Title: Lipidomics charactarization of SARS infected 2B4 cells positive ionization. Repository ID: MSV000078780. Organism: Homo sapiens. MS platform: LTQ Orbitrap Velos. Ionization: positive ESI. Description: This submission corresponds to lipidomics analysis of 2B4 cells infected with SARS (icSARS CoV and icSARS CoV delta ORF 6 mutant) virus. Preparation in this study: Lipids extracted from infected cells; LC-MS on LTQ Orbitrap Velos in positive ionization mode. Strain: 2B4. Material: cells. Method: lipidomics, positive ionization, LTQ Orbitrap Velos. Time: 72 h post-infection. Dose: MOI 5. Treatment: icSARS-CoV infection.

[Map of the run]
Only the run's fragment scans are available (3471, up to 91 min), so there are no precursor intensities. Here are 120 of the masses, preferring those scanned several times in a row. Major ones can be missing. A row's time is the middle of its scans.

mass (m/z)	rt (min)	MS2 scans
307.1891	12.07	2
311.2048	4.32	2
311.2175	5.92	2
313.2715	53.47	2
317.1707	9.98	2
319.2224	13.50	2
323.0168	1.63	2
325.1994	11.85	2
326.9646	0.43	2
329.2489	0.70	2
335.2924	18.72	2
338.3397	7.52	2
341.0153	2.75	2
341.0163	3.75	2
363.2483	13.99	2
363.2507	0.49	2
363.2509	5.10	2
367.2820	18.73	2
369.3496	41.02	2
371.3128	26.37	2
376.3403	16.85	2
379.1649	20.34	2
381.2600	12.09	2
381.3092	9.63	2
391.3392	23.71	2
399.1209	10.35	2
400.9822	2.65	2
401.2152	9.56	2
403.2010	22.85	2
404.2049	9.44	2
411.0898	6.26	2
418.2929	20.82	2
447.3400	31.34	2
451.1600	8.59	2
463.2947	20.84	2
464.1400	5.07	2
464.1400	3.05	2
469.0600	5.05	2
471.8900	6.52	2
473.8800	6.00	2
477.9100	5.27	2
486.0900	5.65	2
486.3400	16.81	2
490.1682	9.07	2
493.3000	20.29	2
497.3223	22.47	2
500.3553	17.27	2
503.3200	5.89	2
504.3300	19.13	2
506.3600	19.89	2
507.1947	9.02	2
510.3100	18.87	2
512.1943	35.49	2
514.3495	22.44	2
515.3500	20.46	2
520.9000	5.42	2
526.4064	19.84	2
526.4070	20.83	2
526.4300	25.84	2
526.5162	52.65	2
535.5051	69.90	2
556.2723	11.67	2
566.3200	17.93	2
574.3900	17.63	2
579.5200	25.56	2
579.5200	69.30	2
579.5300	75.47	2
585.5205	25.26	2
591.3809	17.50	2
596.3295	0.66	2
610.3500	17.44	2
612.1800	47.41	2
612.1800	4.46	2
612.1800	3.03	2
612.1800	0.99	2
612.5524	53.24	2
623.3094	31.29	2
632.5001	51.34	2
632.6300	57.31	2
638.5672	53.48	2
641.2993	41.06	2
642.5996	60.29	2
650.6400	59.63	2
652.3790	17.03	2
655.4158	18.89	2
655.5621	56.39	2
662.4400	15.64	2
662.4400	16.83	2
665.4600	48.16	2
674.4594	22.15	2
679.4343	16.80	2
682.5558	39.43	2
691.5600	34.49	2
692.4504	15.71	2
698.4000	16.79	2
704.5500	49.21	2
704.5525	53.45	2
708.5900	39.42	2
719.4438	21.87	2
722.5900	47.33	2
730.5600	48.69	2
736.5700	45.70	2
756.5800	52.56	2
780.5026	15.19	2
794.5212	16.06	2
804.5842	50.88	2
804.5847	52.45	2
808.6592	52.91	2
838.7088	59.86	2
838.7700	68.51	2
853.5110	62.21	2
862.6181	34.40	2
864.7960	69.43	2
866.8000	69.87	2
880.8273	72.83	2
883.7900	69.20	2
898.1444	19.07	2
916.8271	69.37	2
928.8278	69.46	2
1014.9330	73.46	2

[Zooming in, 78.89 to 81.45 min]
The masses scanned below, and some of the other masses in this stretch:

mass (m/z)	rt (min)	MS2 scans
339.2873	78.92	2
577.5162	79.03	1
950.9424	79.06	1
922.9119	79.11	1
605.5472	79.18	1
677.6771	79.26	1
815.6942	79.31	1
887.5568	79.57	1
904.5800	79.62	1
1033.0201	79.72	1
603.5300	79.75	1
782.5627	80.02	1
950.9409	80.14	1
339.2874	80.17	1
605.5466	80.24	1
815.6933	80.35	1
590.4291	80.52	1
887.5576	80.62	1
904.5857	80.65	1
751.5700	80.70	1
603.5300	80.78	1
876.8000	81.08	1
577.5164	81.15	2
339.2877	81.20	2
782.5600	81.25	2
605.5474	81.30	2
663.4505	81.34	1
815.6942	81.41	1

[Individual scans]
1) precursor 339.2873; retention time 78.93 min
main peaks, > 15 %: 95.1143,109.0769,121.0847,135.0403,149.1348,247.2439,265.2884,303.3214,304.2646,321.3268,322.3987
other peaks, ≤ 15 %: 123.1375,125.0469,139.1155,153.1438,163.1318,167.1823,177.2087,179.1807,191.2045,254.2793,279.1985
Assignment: Best ion formula, uncertain: C21H39O3+. Much of the strong signal is not assigned to this ion.

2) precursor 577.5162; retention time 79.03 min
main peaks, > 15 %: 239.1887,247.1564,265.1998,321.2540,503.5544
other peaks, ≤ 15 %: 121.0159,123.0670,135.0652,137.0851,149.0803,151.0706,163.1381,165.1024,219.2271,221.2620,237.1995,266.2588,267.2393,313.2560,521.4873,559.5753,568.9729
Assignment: Composition C37H69O4+; not identified further. This scan alone may not settle the call.

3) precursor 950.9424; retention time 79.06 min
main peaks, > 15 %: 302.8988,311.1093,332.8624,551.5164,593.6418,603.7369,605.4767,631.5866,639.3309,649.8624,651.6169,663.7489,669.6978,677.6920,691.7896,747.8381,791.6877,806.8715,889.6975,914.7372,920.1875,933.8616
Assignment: Best ion formula, uncertain: C61H124NO5+. This scan alone may not settle the call.

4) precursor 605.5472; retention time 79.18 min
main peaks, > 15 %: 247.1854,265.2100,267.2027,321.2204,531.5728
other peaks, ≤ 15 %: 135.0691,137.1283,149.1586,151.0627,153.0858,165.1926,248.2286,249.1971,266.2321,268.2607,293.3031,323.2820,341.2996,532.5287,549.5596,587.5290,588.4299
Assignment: Composition C39H73O4+; not identified further. This scan alone may not settle the call.

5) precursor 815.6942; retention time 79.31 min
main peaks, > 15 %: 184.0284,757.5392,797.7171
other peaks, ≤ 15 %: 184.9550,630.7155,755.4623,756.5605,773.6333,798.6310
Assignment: Best ion formula, uncertain: C47H96N2O6P+.

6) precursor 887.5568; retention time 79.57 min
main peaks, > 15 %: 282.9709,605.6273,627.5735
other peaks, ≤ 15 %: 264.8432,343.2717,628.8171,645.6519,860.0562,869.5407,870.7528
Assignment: Composition C45H85NaO13P+; not identified further. This scan alone may not settle the call.

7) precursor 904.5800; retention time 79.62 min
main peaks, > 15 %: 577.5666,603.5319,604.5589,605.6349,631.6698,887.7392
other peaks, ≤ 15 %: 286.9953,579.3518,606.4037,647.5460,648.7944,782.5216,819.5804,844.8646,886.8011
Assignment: Best ion formula, uncertain: C45H88NNaO13P+. This ion alone may not settle the call.

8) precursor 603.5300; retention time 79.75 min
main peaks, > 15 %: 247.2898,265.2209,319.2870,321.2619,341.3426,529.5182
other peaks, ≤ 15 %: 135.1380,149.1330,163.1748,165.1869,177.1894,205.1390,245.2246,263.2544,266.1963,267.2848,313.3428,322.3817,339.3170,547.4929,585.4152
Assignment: Best ion formula, uncertain: C39H71O4+. This scan alone may not settle the call.

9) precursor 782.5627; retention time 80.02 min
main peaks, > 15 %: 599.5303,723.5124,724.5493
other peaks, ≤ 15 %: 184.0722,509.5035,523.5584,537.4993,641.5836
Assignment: Best ion formula, uncertain: C44H81NO8P+. This scan alone may not settle the call. Much of the strong signal is not assigned to this ion.

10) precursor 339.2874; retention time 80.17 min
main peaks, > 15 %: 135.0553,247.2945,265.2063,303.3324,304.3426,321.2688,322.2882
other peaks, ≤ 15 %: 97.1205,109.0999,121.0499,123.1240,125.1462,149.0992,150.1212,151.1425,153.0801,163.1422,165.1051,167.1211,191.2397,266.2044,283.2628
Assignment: Best ion formula, uncertain: C21H39O3+. Much of the strong signal is not assigned to this ion.

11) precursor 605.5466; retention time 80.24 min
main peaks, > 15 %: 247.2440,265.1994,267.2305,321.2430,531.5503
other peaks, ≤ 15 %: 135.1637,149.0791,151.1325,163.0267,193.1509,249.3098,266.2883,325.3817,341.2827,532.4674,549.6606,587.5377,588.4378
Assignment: Best ion formula, uncertain: C39H73O4+. This scan alone may not settle the call.

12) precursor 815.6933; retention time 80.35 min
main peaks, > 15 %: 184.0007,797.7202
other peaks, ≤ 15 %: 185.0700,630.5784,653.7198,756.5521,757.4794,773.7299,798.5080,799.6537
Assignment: Best ion formula, uncertain: C47H96N2O6P+. This scan alone may not settle the call.

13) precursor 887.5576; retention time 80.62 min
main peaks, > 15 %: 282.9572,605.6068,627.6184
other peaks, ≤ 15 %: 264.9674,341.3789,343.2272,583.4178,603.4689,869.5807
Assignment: Best ion formula, uncertain: C47H84O13P+. This scan alone may not settle the call.

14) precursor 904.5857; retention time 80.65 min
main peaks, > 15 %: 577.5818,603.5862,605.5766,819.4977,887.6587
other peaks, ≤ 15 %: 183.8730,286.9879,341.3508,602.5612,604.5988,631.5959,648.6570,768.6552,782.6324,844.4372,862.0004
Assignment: Best ion formula, uncertain: C47H87NO13P+.
Peak assignments: m/z 819.4977 C42H76O13P+ (loss of C5H11N) | m/z 604.5988 C40H78NO2+

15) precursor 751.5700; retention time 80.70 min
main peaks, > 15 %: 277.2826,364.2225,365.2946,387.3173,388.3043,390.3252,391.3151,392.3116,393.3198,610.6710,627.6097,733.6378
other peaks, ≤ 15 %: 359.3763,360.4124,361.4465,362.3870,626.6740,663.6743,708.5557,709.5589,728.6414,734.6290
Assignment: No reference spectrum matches. Tentative formulas, best first: C43H80N2O6P+ 0.13.

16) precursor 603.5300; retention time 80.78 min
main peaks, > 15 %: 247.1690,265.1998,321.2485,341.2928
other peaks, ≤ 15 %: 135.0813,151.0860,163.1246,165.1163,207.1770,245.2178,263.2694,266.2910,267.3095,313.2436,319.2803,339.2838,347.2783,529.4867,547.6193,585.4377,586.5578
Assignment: Composition C39H71O4+; not identified further. This scan alone may not settle the call. Much of the strong signal is not assigned to this ion.

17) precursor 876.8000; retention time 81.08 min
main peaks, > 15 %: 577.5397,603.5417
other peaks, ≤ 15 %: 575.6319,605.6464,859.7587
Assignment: Best ion formula, uncertain: C55H106NO6+. This scan alone may not settle the call.

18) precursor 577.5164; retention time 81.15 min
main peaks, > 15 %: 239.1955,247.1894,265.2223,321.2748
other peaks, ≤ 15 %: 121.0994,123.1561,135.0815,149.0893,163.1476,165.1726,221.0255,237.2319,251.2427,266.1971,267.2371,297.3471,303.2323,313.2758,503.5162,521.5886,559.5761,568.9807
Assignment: Composition C37H69O4+; not identified further. This scan alone may not settle the call.

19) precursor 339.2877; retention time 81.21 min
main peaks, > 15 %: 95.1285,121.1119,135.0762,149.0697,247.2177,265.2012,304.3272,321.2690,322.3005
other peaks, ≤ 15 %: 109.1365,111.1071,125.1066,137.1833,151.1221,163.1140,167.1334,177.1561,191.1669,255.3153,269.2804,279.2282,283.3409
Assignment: Composition C21H39O3+; not identified further. This scan alone may not settle the call. Much of the strong signal is not assigned to this ion.

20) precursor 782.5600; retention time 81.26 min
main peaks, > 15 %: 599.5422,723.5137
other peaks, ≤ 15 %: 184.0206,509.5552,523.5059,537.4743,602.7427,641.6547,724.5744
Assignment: Likely the lipid PC 34:1 (C42H82NO8P, [M+Na]+). This scan alone may not settle the call.
Peak assignments: m/z 523.5059 C34H67O3+ | m/z 184.0206 C5H7NNaO5+

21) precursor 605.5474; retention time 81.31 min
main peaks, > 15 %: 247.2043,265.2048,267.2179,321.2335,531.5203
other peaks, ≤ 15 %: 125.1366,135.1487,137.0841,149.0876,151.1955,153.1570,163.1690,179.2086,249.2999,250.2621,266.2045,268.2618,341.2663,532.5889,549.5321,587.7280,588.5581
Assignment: Composition C39H73O4+; not identified further. This scan alone may not settle the call.

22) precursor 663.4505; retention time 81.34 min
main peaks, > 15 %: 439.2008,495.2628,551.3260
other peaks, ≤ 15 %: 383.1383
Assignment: [M+H]+ of C42H63O4P; probably Tris(2,4-di-tert-butylphenyl)phosphate, CC(C)(C)c1ccc(OP(=O)(Oc2ccc(C(C)(C)C)cc2C(C)(C)C)Oc2ccc(C(C)(C)C)cc2C(C)(C)C)c(C(C)(C)C)c1 or a near isomer.
Candidates for C42H63O4P [M+H]+, with the chance of each: Tris(2,4-di-tert-butylphenyl)phosphate, CC(C)(C)c1ccc(OP(=O)(Oc2ccc(C(C)(C)C)cc2C(C)(C)C)Oc2ccc(C(C)(C)C)cc2C(C)(C)C)c(C(C)(C)C)c1 43% | tris(3,5-ditert-butylphenyl) phosphate, CC(C)(C)c1cc(OP(=O)(Oc2cc(C(C)(C)C)cc(C(C)(C)C)c2)Oc2cc(C(C)(C)C)cc(C(C)(C)C)c2)cc(C(C)(C)C)c1 3% | other 54%
Peak assignments: m/z 551.3260 C34H48O4P+ (loss of C8H16) | m/z 495.2628 C30H40O4P+ (loss of C12H24) | m/z 439.2008 C26H32O4P+ | m/z 383.1383 C22H24O4P+

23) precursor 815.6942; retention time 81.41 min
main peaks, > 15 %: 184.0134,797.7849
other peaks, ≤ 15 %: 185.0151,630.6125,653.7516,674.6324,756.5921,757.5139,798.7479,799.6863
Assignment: Best ion formula, uncertain: C47H96N2O6P+.

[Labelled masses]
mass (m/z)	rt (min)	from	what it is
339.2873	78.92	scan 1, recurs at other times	tentatively C21H39O3+ (the spectrum may be mixed) (perhaps background, or a peak's tail)
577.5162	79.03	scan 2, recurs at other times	probably C37H69O4+ (perhaps background, or a peak's tail)
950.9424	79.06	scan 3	tentatively C61H124NO5+
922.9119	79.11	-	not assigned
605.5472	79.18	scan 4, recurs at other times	probably C39H73O4+ (perhaps background, or a peak's tail)
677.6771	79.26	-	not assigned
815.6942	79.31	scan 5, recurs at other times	tentatively C47H96N2O6P+ (perhaps background, or a peak's tail)
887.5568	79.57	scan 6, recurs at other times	probably C45H85NaO13P+ (perhaps background, or a peak's tail)
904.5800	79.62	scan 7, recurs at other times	tentatively C45H88NNaO13P+ (perhaps background, or a peak's tail)
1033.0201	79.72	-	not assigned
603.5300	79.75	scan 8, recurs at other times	tentatively C39H71O4+ (perhaps background, or a peak's tail)
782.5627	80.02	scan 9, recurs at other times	tentatively C44H81NO8P+ (the spectrum may be mixed) (perhaps background, or a peak's tail)
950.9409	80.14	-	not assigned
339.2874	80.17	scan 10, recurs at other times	tentatively C21H39O3+ (the spectrum may be mixed) (perhaps background, or a peak's tail)
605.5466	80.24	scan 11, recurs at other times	tentatively C39H73O4+ (perhaps background, or a peak's tail)
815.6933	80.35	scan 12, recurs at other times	tentatively C47H96N2O6P+ (perhaps background, or a peak's tail)
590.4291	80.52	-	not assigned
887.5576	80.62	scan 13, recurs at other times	tentatively C47H84O13P+ (perhaps background, or a peak's tail)
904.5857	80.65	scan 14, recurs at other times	tentatively C47H87NO13P+ (perhaps background, or a peak's tail)
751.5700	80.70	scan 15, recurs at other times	not assigned (perhaps background, or a peak's tail)
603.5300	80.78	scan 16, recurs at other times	probably C39H71O4+ (the spectrum may be mixed) (perhaps background, or a peak's tail)
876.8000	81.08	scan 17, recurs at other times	tentatively C55H106NO6+ (perhaps background, or a peak's tail)
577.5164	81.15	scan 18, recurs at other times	probably C37H69O4+ (perhaps background, or a peak's tail)
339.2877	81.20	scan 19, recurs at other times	probably C21H39O3+ (the spectrum may be mixed) (perhaps background, or a peak's tail)
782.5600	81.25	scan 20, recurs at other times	likely PC 34:1, C42H82NO8P [M+Na]+ (perhaps background, or a peak's tail)
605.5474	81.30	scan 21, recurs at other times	probably C39H73O4+ (perhaps background, or a peak's tail)
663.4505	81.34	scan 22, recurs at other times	likely Tris(2,4-di-tert-butylphenyl)phosphate or an isomer, C42H63O4P [M+H]+, usually a lab contaminant (perhaps background, or a peak's tail)
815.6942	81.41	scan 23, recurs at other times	tentatively C47H96N2O6P+ (perhaps background, or a peak's tail)